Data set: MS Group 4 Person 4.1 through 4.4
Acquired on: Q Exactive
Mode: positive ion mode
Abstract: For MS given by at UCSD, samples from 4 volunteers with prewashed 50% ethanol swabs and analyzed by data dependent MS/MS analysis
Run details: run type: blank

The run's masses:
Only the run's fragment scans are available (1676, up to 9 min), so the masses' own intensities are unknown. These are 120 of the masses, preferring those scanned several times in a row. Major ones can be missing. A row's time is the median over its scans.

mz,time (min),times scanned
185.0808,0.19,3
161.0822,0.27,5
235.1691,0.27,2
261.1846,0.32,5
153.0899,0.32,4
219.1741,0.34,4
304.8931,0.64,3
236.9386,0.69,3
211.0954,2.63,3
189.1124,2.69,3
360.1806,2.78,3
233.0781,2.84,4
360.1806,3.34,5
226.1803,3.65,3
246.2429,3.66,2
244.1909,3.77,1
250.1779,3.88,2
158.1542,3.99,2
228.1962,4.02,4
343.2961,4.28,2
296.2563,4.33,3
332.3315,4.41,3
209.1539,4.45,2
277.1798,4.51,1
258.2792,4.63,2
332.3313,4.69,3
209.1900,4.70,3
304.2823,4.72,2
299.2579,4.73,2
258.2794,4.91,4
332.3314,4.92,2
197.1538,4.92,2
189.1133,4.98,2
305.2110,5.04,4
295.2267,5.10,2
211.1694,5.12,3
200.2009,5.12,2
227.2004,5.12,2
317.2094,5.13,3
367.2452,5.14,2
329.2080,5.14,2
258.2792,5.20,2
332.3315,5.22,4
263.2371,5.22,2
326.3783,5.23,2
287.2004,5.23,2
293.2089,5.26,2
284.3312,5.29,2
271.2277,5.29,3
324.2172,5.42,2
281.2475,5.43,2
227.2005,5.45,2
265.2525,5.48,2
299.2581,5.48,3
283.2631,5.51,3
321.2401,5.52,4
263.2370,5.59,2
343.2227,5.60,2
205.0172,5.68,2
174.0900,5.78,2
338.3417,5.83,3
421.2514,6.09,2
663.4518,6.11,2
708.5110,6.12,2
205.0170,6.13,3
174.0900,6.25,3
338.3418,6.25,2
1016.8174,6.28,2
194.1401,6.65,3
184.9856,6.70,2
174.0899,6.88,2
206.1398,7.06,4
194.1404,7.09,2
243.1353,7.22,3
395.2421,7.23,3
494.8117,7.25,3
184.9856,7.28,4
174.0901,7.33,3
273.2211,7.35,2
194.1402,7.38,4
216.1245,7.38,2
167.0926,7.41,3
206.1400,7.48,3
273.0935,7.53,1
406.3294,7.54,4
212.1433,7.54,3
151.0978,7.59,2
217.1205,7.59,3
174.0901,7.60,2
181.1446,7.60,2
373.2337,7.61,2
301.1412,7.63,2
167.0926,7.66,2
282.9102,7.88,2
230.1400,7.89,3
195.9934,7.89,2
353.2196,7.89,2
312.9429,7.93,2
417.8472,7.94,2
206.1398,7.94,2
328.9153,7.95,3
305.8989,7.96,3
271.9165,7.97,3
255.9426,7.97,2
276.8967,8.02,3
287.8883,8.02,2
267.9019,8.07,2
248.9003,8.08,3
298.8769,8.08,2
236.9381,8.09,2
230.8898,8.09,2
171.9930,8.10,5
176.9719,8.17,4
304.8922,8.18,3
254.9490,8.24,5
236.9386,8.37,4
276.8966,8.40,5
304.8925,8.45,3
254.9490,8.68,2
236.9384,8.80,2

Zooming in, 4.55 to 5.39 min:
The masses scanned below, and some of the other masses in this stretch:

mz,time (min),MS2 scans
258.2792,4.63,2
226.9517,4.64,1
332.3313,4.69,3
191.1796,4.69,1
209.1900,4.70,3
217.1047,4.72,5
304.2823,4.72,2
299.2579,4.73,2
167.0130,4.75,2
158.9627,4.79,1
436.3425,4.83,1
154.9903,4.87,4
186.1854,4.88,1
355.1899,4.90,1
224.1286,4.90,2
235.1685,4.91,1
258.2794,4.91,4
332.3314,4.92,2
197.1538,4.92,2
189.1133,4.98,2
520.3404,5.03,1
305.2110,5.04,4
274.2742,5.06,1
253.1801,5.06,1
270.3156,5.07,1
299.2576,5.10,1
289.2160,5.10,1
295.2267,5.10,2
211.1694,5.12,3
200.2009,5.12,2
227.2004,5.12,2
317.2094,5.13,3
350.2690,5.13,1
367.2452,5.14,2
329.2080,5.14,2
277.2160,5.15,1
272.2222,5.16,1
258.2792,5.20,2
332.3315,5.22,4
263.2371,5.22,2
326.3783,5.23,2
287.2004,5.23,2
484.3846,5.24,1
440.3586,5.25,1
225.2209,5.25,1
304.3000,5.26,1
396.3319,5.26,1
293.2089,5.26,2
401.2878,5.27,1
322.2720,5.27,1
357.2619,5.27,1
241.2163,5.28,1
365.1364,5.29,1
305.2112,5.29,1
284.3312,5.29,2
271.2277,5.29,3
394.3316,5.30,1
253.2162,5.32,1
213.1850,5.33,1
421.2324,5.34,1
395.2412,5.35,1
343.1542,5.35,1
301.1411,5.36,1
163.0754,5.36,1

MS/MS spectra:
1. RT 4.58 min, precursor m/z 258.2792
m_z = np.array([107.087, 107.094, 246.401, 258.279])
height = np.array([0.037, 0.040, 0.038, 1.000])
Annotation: Best ion formula, uncertain: C16H36NO+. This scan alone may not settle the call.

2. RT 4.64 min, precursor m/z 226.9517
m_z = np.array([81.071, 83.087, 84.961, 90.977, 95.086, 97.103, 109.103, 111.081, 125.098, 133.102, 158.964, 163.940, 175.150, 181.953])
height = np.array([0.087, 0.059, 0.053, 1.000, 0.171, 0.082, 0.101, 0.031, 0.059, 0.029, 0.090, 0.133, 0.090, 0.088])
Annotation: Likely salt cluster ion. (p = 0.80)

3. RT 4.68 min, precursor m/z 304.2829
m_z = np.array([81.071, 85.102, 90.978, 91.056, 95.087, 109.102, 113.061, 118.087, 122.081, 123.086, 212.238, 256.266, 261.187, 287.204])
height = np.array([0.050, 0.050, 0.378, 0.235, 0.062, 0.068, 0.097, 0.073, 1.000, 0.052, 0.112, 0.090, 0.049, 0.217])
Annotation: Fragments with one fitting formula: 122.081 C4H12NO3+.

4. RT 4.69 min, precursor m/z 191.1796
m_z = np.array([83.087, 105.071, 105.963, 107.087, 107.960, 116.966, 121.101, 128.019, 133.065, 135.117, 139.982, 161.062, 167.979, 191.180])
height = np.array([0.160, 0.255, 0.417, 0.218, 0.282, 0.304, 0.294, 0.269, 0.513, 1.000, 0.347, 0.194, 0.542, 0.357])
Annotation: Composition C14H23+; not identified further. This ion alone may not settle the call. Some main peaks are unassigned, so the spectrum may be mixed.

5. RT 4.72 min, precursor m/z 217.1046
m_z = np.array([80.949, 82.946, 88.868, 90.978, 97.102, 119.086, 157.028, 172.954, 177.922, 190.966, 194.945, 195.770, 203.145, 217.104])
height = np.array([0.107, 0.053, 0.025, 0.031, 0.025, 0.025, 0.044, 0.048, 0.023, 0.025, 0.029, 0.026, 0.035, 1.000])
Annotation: Likely inorganic or metal-containing ion. (p = 0.80)

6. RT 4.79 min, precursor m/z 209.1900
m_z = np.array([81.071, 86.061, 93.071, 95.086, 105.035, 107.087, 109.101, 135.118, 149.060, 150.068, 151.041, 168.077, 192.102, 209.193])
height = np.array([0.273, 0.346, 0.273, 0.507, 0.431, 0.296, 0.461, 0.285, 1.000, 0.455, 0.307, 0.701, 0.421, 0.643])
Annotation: Fragments with one fitting formula: 109.101 C8H13+, 95.086 C7H11+.

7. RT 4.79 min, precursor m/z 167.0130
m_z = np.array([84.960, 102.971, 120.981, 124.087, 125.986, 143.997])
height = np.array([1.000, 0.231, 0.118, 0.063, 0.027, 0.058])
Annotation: Likely inorganic or metal-containing ion. (p = 0.80)

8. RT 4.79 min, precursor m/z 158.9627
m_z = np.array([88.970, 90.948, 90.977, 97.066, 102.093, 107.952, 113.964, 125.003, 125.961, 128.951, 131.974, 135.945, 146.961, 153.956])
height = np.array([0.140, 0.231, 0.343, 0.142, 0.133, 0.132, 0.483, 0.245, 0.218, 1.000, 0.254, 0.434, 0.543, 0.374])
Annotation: Likely salt cluster ion. (p = 0.80)

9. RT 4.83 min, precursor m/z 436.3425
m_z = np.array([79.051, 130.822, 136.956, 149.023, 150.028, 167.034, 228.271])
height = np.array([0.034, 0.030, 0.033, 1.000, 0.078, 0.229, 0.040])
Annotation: Likely formula C26H42O4 ([M+NH4]+, ion C26H46NO4+). (p = 0.84).
Ranked candidates for C26H42O4 [M+NH4]+: Dinonyl phthalate, CCCCCCCCCOC(=O)c1ccccc1C(=O)OCCCCCCCCC (0.10); dinonan-2-yl benzene-1,3-dicarboxylate, CCCCCCCC(C)OC(=O)c1cccc(C(=O)OC(C)CCCCCCC)c1 (0.03); Di(2,6-dimethyl-4-heptyl) phthalate, CC(C)CC(CC(C)C)OC(=O)c1ccccc1C(=O)OC(CC(C)C)CC(C)C (0.03); none of these (0.84)
Peak assignments: 149.023 C8H5O3+; 167.034 C8H7O4+

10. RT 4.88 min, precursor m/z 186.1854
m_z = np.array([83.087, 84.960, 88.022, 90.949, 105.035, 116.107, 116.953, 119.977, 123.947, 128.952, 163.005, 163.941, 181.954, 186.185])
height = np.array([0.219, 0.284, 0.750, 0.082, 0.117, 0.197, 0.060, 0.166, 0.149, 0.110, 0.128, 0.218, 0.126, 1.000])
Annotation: Best ion formula, uncertain: C11H24NO+. Some main peaks are unassigned, so the spectrum may be mixed.

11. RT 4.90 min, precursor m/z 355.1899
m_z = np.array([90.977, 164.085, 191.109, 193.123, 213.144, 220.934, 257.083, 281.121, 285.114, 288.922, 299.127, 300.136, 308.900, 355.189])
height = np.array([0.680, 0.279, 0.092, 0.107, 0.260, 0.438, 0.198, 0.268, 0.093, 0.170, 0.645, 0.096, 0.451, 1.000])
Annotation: Losses from the precursor: C4H8 to 299.127.

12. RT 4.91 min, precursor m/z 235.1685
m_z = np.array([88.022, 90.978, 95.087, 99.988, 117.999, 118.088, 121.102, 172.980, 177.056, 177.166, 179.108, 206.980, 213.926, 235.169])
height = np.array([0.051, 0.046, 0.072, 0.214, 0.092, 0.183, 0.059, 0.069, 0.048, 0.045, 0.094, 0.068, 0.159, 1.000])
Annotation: Best ion formula, uncertain: C15H23O2+. This scan alone may not settle the call.

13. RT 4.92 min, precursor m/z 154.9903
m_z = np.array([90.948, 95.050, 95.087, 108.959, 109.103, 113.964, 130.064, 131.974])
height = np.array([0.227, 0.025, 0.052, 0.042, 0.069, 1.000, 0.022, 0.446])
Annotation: Reads as iron adduct ion (FeC4H7N2O+). (p = 0.92)

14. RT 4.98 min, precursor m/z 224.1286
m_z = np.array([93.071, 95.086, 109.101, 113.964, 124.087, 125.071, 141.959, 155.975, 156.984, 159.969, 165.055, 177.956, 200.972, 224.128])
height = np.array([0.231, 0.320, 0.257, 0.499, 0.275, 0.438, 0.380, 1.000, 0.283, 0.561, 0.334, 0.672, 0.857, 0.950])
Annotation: Best ion formula, uncertain: C12H18NO3+. This spectrum alone may not be enough to confirm it. Some main peaks are unassigned, so the spectrum may be mixed.

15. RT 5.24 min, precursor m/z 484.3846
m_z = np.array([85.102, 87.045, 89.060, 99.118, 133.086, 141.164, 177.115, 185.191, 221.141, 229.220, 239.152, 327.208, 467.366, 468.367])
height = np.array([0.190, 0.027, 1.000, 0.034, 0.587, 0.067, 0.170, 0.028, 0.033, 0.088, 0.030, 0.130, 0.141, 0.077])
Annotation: [M+NH4]+ of C24H50O8; a weak lead is CCCCCCCCCCOCCOCCOCCOCCOCCOCCOCCO or something close to it. (p = 0.65).
Peak assignments: 85.102 C6H13+; 89.060 C4H9O2+; 133.086 C6H13O3+; 141.164 C10H21+; 177.115 C11H15NO+•

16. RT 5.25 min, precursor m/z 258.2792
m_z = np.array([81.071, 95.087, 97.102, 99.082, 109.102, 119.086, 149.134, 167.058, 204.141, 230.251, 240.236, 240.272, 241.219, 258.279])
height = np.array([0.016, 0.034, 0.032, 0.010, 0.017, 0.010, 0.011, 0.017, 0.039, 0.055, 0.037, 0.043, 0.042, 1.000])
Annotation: Best ion formula, uncertain: C16H36NO+. This scan alone may not settle the call.

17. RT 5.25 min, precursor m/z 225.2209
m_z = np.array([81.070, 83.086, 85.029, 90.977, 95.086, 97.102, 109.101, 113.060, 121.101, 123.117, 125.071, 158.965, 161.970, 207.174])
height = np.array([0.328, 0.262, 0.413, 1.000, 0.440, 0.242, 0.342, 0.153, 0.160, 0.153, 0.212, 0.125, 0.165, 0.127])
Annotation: Likely formula C15H28O ([M+H]+, ion C15H29O+).

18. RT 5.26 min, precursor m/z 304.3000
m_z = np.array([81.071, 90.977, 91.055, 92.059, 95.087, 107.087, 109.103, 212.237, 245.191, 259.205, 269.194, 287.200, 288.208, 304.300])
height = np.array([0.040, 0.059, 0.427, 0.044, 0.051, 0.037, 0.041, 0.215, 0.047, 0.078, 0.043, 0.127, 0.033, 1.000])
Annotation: [M]+ of C21H38N; probably Benzododecinium, CCCCCCCCCCCC[N+](C)(C)Cc1ccccc1 or a near isomer. (p = 0.77).
Ranked candidates for C21H38N [M]+: Benzododecinium, CCCCCCCCCCCC[N+](C)(C)Cc1ccccc1 (0.48); none of these (0.52)
Peak assignments: 81.071 C6H9+; 91.055 C7H7+; 95.087 C7H11+; 107.087 C8H11+; 212.237 C14H30N+ loss of C7H8; 304.300 C21H38N+ precursor

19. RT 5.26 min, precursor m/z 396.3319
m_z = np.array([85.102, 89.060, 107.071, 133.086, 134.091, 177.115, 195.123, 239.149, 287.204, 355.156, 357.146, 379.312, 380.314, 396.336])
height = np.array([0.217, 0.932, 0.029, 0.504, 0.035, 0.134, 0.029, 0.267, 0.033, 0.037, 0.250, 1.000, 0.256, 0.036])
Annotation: Likely formula C20H42O6 ([M+NH4]+, ion C20H46NO6+). (p = 0.94). Class: Organooxygen compounds.
Ranked candidates for C20H42O6 [M+NH4]+: 2-[2-[2-[2-(2-decoxyethoxy)ethoxy]ethoxy]ethoxy]ethanol, CCCCCCCCCCOCCOCCOCCOCCOCCO (0.52); CCCCC(C)CCCCOCCOCCOCCOCCOCCO (0.06); CCCCCCC(C)CCOCCOCCOCCOCCOCCO (0.05); CC(C)CCCCCCCOCCOCCOCCOCCOCCO (0.04); CCCCCC(C)CCCOCCOCCOCCOCCOCCO (0.04); none of these (0.29)
Peak assignments: 85.102 C6H13+; 89.060 C4H9O2+; 133.086 C6H13O3+; 239.149 C10H23O6+; 396.336 C20H46NO6+ precursor

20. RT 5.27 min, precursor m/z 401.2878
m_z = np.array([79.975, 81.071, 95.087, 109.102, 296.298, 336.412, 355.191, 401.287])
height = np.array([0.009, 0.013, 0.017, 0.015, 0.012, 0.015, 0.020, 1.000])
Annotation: Appears at about the same time as scan 19, and together they fit one molecule, C20H42O6, as [M+NH4]+ there and [M+Na]+ here. The ion is then C20H42NaO6+.
Peak assignments: 81.071 C6H9+; 95.087 C7H11+; 109.102 C8H13+; 401.287 C20H42NaO6+ precursor

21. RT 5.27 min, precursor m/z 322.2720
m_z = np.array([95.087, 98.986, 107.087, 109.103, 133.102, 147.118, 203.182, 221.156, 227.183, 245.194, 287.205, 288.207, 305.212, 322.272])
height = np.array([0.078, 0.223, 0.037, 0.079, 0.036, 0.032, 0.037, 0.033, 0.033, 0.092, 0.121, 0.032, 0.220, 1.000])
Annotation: Best ion formula, uncertain: C18H37NNaO2+. This ion alone may not settle the call.

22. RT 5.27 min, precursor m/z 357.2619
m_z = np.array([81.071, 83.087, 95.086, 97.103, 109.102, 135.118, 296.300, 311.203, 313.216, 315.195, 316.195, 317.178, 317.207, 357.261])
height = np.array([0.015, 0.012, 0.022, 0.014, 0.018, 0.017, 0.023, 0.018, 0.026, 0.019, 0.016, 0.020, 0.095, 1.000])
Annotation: Best ion formula, uncertain: C18H38NaO5+.

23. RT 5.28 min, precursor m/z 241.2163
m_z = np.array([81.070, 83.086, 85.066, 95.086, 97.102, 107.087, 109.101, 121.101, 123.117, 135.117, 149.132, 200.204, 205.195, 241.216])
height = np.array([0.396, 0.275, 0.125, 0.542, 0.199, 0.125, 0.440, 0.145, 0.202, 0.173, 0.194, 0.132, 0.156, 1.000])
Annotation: Likely formula C15H28O2 ([M+H]+, ion C15H29O2+). (p = 0.87).
Peak assignments: 81.070 C6H9+; 83.086 C6H11+; 85.066 C5H9O+; 95.086 C7H11+; 97.102 C7H13+; 109.101 C8H13+; 121.101 C9H13+; 123.117 C9H15+; 241.216 C15H29O2+ precursor

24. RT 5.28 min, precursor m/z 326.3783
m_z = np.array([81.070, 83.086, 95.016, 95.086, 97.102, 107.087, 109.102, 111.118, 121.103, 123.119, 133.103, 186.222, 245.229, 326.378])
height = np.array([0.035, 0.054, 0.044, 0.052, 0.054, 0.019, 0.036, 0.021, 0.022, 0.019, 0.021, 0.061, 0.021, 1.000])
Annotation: Best ion formula, uncertain: C22H48N+.

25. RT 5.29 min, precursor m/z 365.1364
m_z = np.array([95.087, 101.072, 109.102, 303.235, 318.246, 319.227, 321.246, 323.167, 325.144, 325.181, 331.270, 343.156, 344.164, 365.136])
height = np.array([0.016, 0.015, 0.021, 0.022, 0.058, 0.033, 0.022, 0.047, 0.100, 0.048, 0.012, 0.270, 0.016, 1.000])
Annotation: Best ion formula, uncertain: C20H22NaO5+. This scan alone may not settle the call.

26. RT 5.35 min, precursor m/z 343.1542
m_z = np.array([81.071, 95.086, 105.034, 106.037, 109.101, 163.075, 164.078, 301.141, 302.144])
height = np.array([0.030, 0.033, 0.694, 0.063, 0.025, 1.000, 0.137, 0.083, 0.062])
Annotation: Tentatively Di(propylene glycol) dibenzoate, CC(COCC(C)OC(=O)c1ccccc1)OC(=O)c1ccccc1 (C20H22O5, [M+H]+). (p = 0.67).
Ranked candidates for C20H22O5 [M+H]+: Di(propylene glycol) dibenzoate, CC(COCC(C)OC(=O)c1ccccc1)OC(=O)c1ccccc1 (0.67); 2-(2-benzoyloxypropoxy)propyl benzoate, CC(COC(=O)c1ccccc1)OCC(C)OC(=O)c1ccccc1 (0.09); 3-(3-benzoyloxypropoxy)propyl benzoate, O=C(OCCCOCCCOC(=O)c1ccccc1)c1ccccc1 (0.08); 2-(1-benzoyloxypropan-2-yloxy)propyl benzoate, CC(COC(=O)c1ccccc1)OC(C)COC(=O)c1ccccc1 (0.08); none of these (0.08)
Peak assignments: 105.034 C7H5O+; 163.075 C10H11O2+

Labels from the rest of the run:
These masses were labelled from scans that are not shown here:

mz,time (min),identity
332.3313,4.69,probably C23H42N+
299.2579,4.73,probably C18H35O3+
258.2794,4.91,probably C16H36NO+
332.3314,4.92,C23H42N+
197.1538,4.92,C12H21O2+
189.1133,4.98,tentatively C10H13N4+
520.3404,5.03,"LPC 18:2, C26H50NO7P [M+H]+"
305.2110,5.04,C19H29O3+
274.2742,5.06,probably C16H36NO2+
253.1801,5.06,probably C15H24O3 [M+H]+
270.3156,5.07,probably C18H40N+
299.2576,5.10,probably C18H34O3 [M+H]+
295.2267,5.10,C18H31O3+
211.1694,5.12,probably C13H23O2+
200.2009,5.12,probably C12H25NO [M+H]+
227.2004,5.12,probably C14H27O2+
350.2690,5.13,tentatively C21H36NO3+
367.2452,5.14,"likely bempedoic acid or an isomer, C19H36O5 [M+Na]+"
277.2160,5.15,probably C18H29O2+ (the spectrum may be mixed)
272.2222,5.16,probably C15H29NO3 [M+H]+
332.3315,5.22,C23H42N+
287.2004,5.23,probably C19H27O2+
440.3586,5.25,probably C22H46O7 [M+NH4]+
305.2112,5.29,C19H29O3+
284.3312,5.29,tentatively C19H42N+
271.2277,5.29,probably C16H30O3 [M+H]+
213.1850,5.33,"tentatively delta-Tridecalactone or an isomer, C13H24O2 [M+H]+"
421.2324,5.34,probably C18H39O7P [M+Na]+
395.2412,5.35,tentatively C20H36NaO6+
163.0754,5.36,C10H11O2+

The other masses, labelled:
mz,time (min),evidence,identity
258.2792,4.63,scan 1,tentatively C16H36NO+
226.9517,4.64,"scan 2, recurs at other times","probably a salt cluster ion (perhaps background, or a peak's tail)"
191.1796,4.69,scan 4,probably C14H23+ (the spectrum may be mixed)
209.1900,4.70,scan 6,unlabelled
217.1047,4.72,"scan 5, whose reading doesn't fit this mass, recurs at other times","unlabelled (perhaps background, or a peak's tail)"
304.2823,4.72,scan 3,unlabelled
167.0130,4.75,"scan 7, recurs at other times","probably an inorganic or metal-containing ion (perhaps background, or a peak's tail)"
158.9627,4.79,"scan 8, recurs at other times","probably a salt cluster ion (perhaps background, or a peak's tail)"
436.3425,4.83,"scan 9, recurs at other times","probably C26H42O4 [M+NH4]+ (perhaps background, or a peak's tail)"
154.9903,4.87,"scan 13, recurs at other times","probably an iron adduct ion (perhaps background, or a peak's tail)"
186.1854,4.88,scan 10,tentatively C11H24NO+ (the spectrum may be mixed)
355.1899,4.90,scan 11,unlabelled
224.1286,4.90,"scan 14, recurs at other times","tentatively C12H18NO3+ (the spectrum may be mixed) (perhaps background, or a peak's tail)"
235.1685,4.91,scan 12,tentatively C15H23O2+
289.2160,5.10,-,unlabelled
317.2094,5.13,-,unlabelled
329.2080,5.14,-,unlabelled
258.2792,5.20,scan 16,tentatively C16H36NO+
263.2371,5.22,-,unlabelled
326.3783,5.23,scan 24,tentatively C22H48N+
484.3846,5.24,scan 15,"tentatively CCCCCCCCCCOCCOCCOCCOCCOCCOCCOCCO or an isomer, C24H50O8 [M+NH4]+, usually a lab contaminant"
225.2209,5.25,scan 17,probably C15H28O [M+H]+
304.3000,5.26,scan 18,"likely Benzododecinium or an isomer, C21H38N [M]+, usually a lab contaminant"
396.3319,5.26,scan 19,probably C20H42O6 [M+NH4]+
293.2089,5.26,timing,probably [M+Na]+ of the molecule that gives 271.2277 (C16H30O3)
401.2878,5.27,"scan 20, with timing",probably [M+Na]+ of the molecule that gives 396.3319 (C20H42O6)
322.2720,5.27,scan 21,tentatively C18H37NNaO2+
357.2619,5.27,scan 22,tentatively C18H38NaO5+
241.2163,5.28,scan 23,probably C15H28O2 [M+H]+
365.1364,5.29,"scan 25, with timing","probably [M+Na]+ of the molecule that gives 343.1542 (tentatively Di(propylene glycol) dibenzoate), usually a lab contaminant"
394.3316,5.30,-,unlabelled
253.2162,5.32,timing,probably [M+H-H2O]+ of the molecule that gives 271.2277 (C16H30O3)
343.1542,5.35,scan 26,"tentatively Di(propylene glycol) dibenzoate, C20H22O5 [M+H]+, usually a lab contaminant"
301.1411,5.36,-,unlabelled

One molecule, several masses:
- At 5.26 min, 2 masses probably come from one molecule, C20H42O6: 396.3319 [M+NH4]+ and 401.2878 [M+Na]+.
- At 5.29 min, 3 masses probably come from one molecule, C16H30O3: 271.2277 [M+H]+, 293.2089 [M+Na]+ and 253.2162 [M+H-H2O]+.
- At 5.35 min, 2 masses probably come from one molecule, tentatively Di(propylene glycol) dibenzoate (C20H22O5), usually a lab contaminant: 343.1542 [M+H]+ and 365.1364 [M+Na]+.